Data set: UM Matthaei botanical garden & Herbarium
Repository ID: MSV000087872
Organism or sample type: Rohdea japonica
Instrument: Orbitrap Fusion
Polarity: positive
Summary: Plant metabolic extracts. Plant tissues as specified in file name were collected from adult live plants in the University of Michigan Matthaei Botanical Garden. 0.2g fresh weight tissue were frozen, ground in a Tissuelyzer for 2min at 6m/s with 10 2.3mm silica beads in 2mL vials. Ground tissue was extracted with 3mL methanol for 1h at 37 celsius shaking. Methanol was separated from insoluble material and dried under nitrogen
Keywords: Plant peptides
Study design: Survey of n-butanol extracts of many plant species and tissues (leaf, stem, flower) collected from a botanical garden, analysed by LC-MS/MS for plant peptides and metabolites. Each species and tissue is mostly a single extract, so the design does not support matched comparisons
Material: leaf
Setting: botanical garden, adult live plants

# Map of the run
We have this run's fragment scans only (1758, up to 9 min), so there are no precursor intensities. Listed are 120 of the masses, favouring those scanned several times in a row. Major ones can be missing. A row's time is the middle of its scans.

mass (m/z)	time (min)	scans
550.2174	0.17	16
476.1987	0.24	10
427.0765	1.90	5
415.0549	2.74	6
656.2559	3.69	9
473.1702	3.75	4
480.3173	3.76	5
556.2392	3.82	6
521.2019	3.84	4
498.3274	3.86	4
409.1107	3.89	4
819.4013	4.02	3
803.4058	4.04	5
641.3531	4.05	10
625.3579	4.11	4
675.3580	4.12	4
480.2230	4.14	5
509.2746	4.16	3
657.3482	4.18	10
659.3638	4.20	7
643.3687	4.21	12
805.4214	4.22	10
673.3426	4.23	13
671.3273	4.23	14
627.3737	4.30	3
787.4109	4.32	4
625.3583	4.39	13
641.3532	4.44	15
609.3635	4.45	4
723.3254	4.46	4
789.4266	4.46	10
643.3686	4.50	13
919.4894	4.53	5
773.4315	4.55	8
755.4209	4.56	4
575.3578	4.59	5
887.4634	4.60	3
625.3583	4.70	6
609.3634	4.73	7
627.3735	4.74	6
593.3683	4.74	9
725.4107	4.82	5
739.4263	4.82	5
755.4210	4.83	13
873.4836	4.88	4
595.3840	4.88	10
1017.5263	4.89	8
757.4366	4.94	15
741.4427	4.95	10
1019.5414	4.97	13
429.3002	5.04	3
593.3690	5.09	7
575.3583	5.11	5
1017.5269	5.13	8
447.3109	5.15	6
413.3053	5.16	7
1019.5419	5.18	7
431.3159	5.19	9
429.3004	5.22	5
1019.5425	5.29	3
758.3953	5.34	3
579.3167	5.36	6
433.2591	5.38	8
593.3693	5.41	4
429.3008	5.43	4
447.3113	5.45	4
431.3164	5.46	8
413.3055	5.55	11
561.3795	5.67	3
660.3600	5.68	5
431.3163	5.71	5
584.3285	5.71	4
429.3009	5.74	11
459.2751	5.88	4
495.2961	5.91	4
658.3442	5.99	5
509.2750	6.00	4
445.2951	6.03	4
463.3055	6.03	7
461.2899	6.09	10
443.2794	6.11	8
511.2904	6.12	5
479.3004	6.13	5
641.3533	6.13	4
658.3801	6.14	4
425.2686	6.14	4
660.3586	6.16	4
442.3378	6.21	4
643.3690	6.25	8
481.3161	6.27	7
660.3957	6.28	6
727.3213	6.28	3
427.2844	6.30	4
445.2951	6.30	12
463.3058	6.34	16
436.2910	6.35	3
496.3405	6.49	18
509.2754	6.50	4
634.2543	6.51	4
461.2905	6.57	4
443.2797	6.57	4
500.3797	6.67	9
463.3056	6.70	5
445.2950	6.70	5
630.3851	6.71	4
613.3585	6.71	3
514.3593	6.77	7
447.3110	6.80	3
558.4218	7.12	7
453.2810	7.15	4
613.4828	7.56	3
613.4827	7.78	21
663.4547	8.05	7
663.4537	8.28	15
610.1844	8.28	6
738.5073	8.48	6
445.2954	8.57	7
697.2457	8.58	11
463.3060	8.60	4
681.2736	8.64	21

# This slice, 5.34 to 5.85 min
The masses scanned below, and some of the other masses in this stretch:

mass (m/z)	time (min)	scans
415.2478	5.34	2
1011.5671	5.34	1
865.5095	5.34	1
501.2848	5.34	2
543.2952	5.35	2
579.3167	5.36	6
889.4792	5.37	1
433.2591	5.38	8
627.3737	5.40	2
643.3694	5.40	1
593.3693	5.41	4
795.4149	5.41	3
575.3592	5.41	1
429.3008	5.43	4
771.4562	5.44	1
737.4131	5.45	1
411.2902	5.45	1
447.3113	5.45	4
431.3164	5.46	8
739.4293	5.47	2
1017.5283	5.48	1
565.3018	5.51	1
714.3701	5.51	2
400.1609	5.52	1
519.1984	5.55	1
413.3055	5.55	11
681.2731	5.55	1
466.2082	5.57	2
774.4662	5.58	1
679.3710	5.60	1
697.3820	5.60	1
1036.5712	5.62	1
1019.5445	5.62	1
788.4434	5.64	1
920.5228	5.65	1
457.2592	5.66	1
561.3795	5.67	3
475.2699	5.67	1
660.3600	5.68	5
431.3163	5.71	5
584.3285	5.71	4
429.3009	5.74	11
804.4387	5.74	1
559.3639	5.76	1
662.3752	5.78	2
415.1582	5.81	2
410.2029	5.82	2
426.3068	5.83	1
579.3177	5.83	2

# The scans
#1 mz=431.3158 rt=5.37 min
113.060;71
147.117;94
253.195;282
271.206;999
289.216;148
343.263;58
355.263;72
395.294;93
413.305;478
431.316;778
The ion is C27H43O4+. May be an in-source fragment. Estimated probability 1.00.
Peaks:
  431.316 = C27H43O4+ (precursor)
  413.305 = C27H41O3+
  395.294 = C27H39O2+
  355.263 = C24H35O2+
  343.263 = C23H35O2+
  289.216 = C19H29O2+
  271.206 = C19H27O+
  253.195 = C19H25+
  147.117 = C11H15+
  113.060 = C6H9O2+

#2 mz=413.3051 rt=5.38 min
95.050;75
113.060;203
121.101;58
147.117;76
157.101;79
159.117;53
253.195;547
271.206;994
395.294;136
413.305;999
The ion is C27H41O3+. Estimated probability 0.99. Likely class: Steroids and steroid derivatives.
Peaks:
  413.305 = C27H41O3+ (precursor)
  395.294 = C27H39O2+
  271.206 = C19H27O+
  253.195 = C19H25+
  159.117 = C12H15+
  157.101 = C12H13+
  147.117 = C11H15+
  121.101 = C9H13+
  113.060 = C6H9O2+
  95.050 = C6H7O+

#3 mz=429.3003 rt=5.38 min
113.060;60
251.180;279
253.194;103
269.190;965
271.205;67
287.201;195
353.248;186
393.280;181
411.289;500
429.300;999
The ion is C27H41O4+. Estimated probability 1.00.
Peaks:
  429.300 = C27H41O4+ (precursor)
  411.289 = C27H39O3+
  393.280 = C27H37O2+
  353.248 = C24H33O2+
  287.201 = C19H27O2+
  271.205 = C19H27O+
  269.190 = C19H25O+
  253.194 = C19H25+
  251.180 = C19H23+
  113.060 = C6H9O2+

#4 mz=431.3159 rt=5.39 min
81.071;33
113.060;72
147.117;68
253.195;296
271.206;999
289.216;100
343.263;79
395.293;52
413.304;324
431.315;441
The ion is C27H43O4+. May be an in-source fragment. Estimated probability 1.00.
Peaks:
  431.315 = C27H43O4+ (precursor)
  413.304 = C27H41O3+
  343.263 = C23H35O2+
  289.216 = C19H29O2+
  271.206 = C19H27O+
  253.195 = C19H25+
  147.117 = C11H15+
  113.060 = C6H9O2+

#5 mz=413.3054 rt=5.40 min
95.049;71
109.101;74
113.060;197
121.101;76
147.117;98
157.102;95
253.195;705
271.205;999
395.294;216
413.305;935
The ion is C27H41O3+. Estimated probability 0.99.
Peaks:
  413.305 = C27H41O3+ (precursor)
  395.294 = C27H39O2+
  271.205 = C19H27O+
  253.195 = C19H25+
  157.102 = C12H13+
  147.117 = C11H15+
  121.101 = C9H13+
  113.060 = C6H9O2+
  109.101 = C8H13+
  95.049 = C6H7O+

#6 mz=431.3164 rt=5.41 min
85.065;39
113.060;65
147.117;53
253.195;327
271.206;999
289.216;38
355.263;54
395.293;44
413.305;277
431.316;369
The ion is C27H43O4+. Estimated probability 1.00. Likely class: Steroids and steroid derivatives. May be an in-source fragment.
Peaks:
  431.316 = C27H43O4+ (precursor)
  413.305 = C27H41O3+
  355.263 = C24H35O2+
  271.206 = C19H27O+
  253.195 = C19H25+
  147.117 = C11H15+
  113.060 = C6H9O2+

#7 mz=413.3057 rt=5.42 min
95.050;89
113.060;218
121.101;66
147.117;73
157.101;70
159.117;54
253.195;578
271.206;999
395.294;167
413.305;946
The ion is C27H41O3+. Estimated probability 0.99.
Peaks:
  413.305 = C27H41O3+ (precursor)
  395.294 = C27H39O2+
  271.206 = C19H27O+
  253.195 = C19H25+
  159.117 = C12H15+
  157.101 = C12H13+
  147.117 = C11H15+
  121.101 = C9H13+
  113.060 = C6H9O2+
  95.050 = C6H7O+

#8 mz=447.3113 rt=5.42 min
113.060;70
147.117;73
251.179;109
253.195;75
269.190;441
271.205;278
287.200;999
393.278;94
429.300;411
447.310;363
The ion is C27H43O5+. Estimated probability 1.00.
Peaks:
  447.310 = C27H43O5+ (precursor)
  429.300 = C27H41O4+
  393.278 = C27H37O2+
  287.200 = C19H27O2+
  271.205 = C19H27O+
  269.190 = C19H25O+
  253.195 = C19H25+
  147.117 = C11H15+
  113.060 = C6H9O2+

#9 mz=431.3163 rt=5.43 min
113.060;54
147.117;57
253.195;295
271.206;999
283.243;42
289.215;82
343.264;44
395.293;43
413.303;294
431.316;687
The ion is C27H43O4+. Estimated probability 1.00.
Peaks:
  431.316 = C27H43O4+ (precursor)
  343.264 = C23H35O2+
  289.215 = C19H29O2+
  283.243 = C21H31+
  271.206 = C19H27O+
  253.195 = C19H25+
  147.117 = C11H15+
  113.060 = C6H9O2+

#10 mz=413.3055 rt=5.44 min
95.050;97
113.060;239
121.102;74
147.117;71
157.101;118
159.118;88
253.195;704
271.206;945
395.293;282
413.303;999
The ion is C27H41O3+. Estimated probability 0.99.
Peaks:
  413.303 = C27H41O3+ (precursor)
  271.206 = C19H27O+
  253.195 = C19H25+
  159.118 = C12H15+
  157.101 = C12H13+
  147.117 = C11H15+
  121.102 = C9H13+
  113.060 = C6H9O2+
  95.050 = C6H7O+

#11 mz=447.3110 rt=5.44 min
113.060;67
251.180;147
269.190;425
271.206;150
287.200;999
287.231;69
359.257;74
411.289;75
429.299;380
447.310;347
The ion is C27H43O5+. Estimated probability 1.00. Likely class: Steroids and steroid derivatives.
Peaks:
  447.310 = C27H43O5+ (precursor)
  429.299 = C27H41O4+
  411.289 = C27H39O3+
  359.257 = C23H35O3+
  287.200 = C19H27O2+
  271.206 = C19H27O+
  269.190 = C19H25O+
  113.060 = C6H9O2+

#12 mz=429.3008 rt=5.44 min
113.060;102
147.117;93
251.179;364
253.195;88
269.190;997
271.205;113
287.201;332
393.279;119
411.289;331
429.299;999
The ion is C27H41O4+. Estimated probability 1.00.
Peaks:
  429.299 = C27H41O4+ (precursor)
  411.289 = C27H39O3+
  393.279 = C27H37O2+
  287.201 = C19H27O2+
  271.205 = C19H27O+
  269.190 = C19H25O+
  253.195 = C19H25+
  251.179 = C19H23+
  147.117 = C11H15+
  113.060 = C6H9O2+

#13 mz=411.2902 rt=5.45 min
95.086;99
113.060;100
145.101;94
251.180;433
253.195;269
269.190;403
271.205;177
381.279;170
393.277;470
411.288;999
Ion formula probably C27H39O3+. Estimated probability 0.78.
Peaks:
  411.288 = C27H39O3+ (precursor)
  381.279 = C26H37O2+
  271.205 = C19H27O+
  269.190 = C19H25O+
  253.195 = C19H25+
  251.180 = C19H23+
  145.101 = C11H13+
  113.060 = C6H9O2+
  95.086 = C7H11+

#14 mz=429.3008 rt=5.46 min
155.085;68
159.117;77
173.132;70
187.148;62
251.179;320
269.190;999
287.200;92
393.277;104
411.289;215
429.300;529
The ion is C27H41O4+. Estimated probability 1.00.
Peaks:
  429.300 = C27H41O4+ (precursor)
  411.289 = C27H39O3+
  287.200 = C19H27O2+
  269.190 = C19H25O+
  251.179 = C19H23+
  187.148 = C14H19+
  173.132 = C13H17+
  159.117 = C12H15+
  155.085 = C12H11+

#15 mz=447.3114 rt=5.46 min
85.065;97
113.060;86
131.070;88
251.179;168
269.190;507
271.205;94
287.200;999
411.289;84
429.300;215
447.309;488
The ion is C27H43O5+. Estimated probability 1.00. Likely class: Steroids and steroid derivatives.
Peaks:
  447.309 = C27H43O5+ (precursor)
  429.300 = C27H41O4+
  411.289 = C27H39O3+
  287.200 = C19H27O2+
  271.205 = C19H27O+
  269.190 = C19H25O+
  131.070 = C6H11O3+
  113.060 = C6H9O2+
  85.065 = C5H9O+

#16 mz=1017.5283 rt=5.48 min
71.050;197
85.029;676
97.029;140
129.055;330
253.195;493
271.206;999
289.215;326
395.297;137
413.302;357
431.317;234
The ion is C50H81O21+. Estimated probability 1.00. Likely class: Steroids and steroid derivatives.
Peaks:
  431.317 = C27H43O4+
  271.206 = C19H27O+
  253.195 = C19H25+
  129.055 = C6H9O3+
  97.029 = C5H5O2+
  85.029 = C4H5O2+
  71.050 = C4H7O+

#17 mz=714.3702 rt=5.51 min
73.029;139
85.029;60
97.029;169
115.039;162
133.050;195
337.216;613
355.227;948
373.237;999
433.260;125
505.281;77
Likely formula C35H52O14 ([M+NH4]+, ion C35H56NO14+). Estimated probability 0.98.
Peaks:
  505.281 = C28H41O8+
  433.260 = C25H37O6+
  373.237 = C23H33O4+
  355.227 = C23H31O3+
  337.216 = C23H29O2+
  133.050 = C5H9O4+
  115.039 = C5H7O3+
  97.029 = C5H5O2+
  85.029 = C4H5O2+
  73.029 = C3H5O2+

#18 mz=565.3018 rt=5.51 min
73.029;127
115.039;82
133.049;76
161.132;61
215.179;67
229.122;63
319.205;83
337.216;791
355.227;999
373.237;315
Likely formula C30H44O10 ([M+H]+, ion C30H45O10+). Estimated probability 0.90.
Peaks:
  373.237 = C23H33O4+
  355.227 = C23H31O3+
  337.216 = C23H29O2+
  229.122 = C15H17O2+
  215.179 = C16H23+
  161.132 = C12H17+
  133.049 = C5H9O4+
  115.039 = C5H7O3+
  73.029 = C3H5O2+
Candidates for C30H44O10 [M+H]+, with the chance of each:
  CC(=O)OC1CC2(O)C3CCC4CC(OC5OCC(O)C(O)C5O)CCC4(C)C3CCC2(C)C1C1=CC(=O)OC1 (in silico): 0.21
  other: 0.79

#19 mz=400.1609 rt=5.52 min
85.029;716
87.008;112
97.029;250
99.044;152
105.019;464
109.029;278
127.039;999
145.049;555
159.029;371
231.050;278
Likely formula C18H22O9 ([M+NH4]+, ion C18H26NO9+). Estimated probability 0.99. Likely class: Organooxygen compounds.
Peaks:
  231.050 = C9H11O7+
  159.029 = C6H7O5+
  145.049 = C6H9O4+
  127.039 = C6H7O3+
  109.029 = C6H5O2+
  105.019 = C3H5O4+
  99.044 = C5H7O2+
  97.029 = C5H5O2+
  87.008 = C3H3O3+
  85.029 = C4H5O2+
Candidates for C18H22O9 [M+NH4]+, with the chance of each:
  C=CCc1ccc(OC2OC(COC(=O)CC(=O)O)C(O)C(O)C2O)cc1 (in silico): 0.18
  other: 0.82

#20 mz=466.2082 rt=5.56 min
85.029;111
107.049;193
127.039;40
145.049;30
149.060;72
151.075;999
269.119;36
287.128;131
Ion formula probably C23H32NO9+. This scan alone may not settle the call. Estimated probability 0.80.
Peaks:
  287.128 = C17H19O4+
  151.075 = C9H11O2+
  149.060 = C9H9O2+
  127.039 = C6H7O3+
  107.049 = C7H7O+
  85.029 = C4H5O2+

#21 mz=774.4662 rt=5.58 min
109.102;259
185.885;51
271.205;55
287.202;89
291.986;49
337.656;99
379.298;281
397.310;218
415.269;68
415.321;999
Ion formula probably C39H68NO14+. This scan alone may not settle the call. Estimated probability 0.57.
Peaks:
  415.321 = C27H43O3+
  415.269 = C22H39O7+
  397.310 = C27H41O2+
  287.202 = C19H27O2+
  109.102 = C8H13+
Candidates for C39H64O14 [M+NH4]+, with the chance of each:
  CC(CCC1(O)OC2CC3C4CC=C5CC(OC6OC(CO)C(O)C(O)C6O)CCC5(C)C4CCC3(C)C2C1C)COC1OC(CO)C(O)C(O)C1O: 0.10
  other: 0.90

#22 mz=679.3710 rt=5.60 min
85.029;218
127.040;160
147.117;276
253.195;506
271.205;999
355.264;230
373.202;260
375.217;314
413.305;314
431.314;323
Neutral losses: C12H20O10 to 355.264. Fragments with one fitting formula: 147.117 C11H15+. No confident formula. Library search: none.

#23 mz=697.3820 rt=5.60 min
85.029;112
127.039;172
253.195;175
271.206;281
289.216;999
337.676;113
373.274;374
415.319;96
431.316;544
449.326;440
Fragments with one fitting formula: 127.039 C6H7O3+. No confident formula. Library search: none.

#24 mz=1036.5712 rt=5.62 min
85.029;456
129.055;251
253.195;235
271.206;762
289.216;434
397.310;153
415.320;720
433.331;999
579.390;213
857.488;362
Ion formula probably C50H86NO21+. This ion alone may not settle the call. Estimated probability 0.83.
Peaks:
  857.488 = C44H73O16+
  579.390 = C33H55O8+
  433.331 = C27H45O4+
  415.320 = C27H43O3+
  397.310 = C27H41O2+
  289.216 = C19H29O2+
  271.206 = C19H27O+
  253.195 = C19H25+
  129.055 = C6H9O3+
  85.029 = C4H5O2+

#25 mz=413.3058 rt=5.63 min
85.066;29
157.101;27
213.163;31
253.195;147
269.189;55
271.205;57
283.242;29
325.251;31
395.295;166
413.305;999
The ion is C27H41O3+. May be an in-source fragment. Estimated probability 1.00.
Peaks:
  413.305 = C27H41O3+ (precursor)
  395.295 = C27H39O2+
  283.242 = C21H31+
  271.205 = C19H27O+
  253.195 = C19H25+
  157.101 = C12H13+
  85.066 = C5H9O+

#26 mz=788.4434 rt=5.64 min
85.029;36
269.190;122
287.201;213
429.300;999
Likely formula C39H62O15 ([M+NH4]+, ion C39H66NO15+). Estimated probability 0.99.
Peaks:
  429.300 = C27H41O4+
  287.201 = C19H27O2+
  269.190 = C19H25O+

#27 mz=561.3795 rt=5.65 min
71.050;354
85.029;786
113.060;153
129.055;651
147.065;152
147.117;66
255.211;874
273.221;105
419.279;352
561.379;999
Likely formula C33H52O7 ([M+H]+, ion C33H53O7+). Estimated probability 0.86.
Peaks:
  561.379 = C33H53O7+ (precursor)
  419.279 = C25H39O5+
  273.221 = C19H29O+
  255.211 = C19H27+
  147.117 = C11H15+
  147.065 = C6H11O4+
  129.055 = C6H9O3+
  113.060 = C6H9O2+
  85.029 = C4H5O2+
  71.050 = C4H7O+
Candidates for C33H52O7 [M+H]+, with the chance of each:
  C=C1CCC2(OC1)OC1CC3C4CCC5CC(OC6OC(C)C(O)C(O)C6O)CCC5(C)C4CCC3(C)C1C2C (in silico): 0.11
  other: 0.89

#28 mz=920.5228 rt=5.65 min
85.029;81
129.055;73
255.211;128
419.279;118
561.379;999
Likely formula C45H74O18 ([M+NH4]+, ion C45H78NO18+). Estimated probability 0.74.
Peaks:
  561.379 = C33H53O7+
  419.279 = C25H39O5+
  255.211 = C19H27+
  129.055 = C6H9O3+
  85.029 = C4H5O2+

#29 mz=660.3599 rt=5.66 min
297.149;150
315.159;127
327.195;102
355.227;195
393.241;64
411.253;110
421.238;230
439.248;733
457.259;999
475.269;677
The ion is C32H54NO13+. This scan alone may not settle the call. Some main peaks are unassigned, so the spectrum may be mixed.

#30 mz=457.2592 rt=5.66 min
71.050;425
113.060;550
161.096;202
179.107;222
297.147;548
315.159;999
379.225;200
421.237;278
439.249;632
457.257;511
The ion is C27H37O6+. Estimated probability 0.99.
Peaks:
  457.257 = C27H37O6+ (precursor)
  439.249 = C27H35O5+
  421.237 = C27H33O4+
  315.159 = C19H23O4+
  179.107 = C11H15O2+
  161.096 = C11H13O+
  113.060 = C6H9O2+
  71.050 = C4H7O+

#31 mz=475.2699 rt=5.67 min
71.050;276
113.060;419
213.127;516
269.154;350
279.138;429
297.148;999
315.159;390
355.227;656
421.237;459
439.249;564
The ion is C27H39O7+. Estimated probability 1.00.
Peaks:
  439.249 = C27H35O5+
  421.237 = C27H33O4+
  355.227 = C23H31O3+
  315.159 = C19H23O4+
  297.148 = C19H21O3+
  269.154 = C18H21O2+
  213.127 = C15H17O+
  113.060 = C6H9O2+
  71.050 = C4H7O+

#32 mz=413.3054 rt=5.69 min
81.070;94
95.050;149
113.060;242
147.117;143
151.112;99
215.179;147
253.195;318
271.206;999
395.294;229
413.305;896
The ion is C27H41O3+. May be an in-source fragment. Estimated probability 0.99.
Peaks:
  413.305 = C27H41O3+ (precursor)
  395.294 = C27H39O2+
  271.206 = C19H27O+
  253.195 = C19H25+
  215.179 = C16H23+
  151.112 = C10H15O+
  147.117 = C11H15+
  113.060 = C6H9O2+
  95.050 = C6H7O+
  81.070 = C6H9+

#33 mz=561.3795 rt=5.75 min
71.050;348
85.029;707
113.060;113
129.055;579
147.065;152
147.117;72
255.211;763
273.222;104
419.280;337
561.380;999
Likely formula C33H52O7 ([M+H]+, ion C33H53O7+). Estimated probability 0.86.
Peaks:
  561.380 = C33H53O7+ (precursor)
  419.280 = C25H39O5+
  273.222 = C19H29O+
  255.211 = C19H27+
  147.117 = C11H15+
  147.065 = C6H11O4+
  129.055 = C6H9O3+
  113.060 = C6H9O2+
  85.029 = C4H5O2+
  71.050 = C4H7O+
Candidates for C33H52O7 [M+H]+, with the chance of each:
  C=C1CCC2(OC1)OC1CC3C4CCC5CC(OC6OC(C)C(O)C(O)C6O)CCC5(C)C4CCC3(C)C1C2C (in silico): 0.11
  other: 0.89

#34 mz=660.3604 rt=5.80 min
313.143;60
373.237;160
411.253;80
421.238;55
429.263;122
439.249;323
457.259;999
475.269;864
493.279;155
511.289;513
The ion is C32H54NO13+. This scan alone may not settle the call. Some main peaks are unassigned, so the spectrum may be mixed.

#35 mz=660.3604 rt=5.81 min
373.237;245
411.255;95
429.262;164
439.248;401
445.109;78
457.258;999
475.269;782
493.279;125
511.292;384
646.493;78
Ion formula probably C32H54NO13+. This scan alone may not settle the call. Some main peaks are unassigned, so the spectrum may be mixed.

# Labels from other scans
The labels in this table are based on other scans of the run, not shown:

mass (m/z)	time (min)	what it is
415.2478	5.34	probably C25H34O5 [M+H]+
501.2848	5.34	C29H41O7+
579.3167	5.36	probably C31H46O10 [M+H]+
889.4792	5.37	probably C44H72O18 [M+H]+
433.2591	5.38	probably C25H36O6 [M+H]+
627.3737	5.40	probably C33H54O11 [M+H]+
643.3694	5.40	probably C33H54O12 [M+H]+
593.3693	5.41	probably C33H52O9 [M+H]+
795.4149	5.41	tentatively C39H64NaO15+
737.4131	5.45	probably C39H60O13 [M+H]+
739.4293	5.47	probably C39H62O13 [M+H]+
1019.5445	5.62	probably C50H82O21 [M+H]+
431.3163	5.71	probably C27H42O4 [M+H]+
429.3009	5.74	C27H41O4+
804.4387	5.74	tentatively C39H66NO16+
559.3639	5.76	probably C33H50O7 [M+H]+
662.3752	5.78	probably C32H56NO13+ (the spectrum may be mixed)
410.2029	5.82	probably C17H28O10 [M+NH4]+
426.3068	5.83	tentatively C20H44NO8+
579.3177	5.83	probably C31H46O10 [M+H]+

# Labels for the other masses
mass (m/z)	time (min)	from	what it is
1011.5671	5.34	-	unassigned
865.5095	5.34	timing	probably [2M+H]+ of the molecule that gives 433.2591 (C25H36O6)
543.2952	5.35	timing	probably [M+H-2H2O]+ of the molecule that gives 579.3167 (C31H46O10)
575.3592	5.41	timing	probably [M+H-H2O]+ of the molecule that gives 593.3693 (C33H52O9)
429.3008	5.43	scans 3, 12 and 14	C27H41O4+
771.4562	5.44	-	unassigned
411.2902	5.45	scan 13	tentatively C27H39O3+
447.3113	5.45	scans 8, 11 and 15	C27H43O5+
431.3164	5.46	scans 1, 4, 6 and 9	C27H43O4+
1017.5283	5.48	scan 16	C50H81O21+
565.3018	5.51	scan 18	probably C30H44O10 [M+H]+
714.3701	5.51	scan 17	probably C35H52O14 [M+NH4]+
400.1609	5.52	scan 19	probably C18H22O9 [M+NH4]+
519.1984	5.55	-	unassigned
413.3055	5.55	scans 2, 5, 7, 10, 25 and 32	C27H41O3+
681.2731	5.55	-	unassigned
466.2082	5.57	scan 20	tentatively C23H32NO9+
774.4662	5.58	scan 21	tentatively C39H68NO14+
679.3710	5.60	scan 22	unassigned
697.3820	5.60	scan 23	unassigned
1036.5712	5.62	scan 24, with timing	probably [M+NH4]+ of the molecule that gives 1019.5445 (C50H82O21)
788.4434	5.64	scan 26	probably C39H62O15 [M+NH4]+
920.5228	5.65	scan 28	probably C45H74O18 [M+NH4]+
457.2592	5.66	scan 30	C27H37O6+
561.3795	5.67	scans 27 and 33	probably C33H52O7 [M+H]+
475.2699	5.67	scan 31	C27H39O7+
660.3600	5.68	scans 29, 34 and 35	probably C32H54NO13+ (the spectrum may be mixed)
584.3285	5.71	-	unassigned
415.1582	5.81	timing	probably [M+Na]+ of the molecule that gives 410.2029 (C17H28O10)

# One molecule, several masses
- At 5.36 min, 2 masses probably come from one molecule, C31H46O10: 579.3167 [M+H]+ and 543.2952 [M+H-2H2O]+.
- At 5.38 min, 2 masses probably come from one molecule, C25H36O6: 433.2591 [M+H]+ and 865.5095 [2M+H]+.
- At 5.41 min, 2 masses probably come from one molecule, C33H52O9: 593.3693 [M+H]+ and 575.3592 [M+H-H2O]+.
- At 5.62 min, 2 masses probably come from one molecule, C50H82O21: 1019.5445 [M+H]+ and 1036.5712 [M+NH4]+.
- At 5.82 min, 2 masses probably come from one molecule, C17H28O10: 410.2029 [M+NH4]+ and 415.1582 [M+Na]+.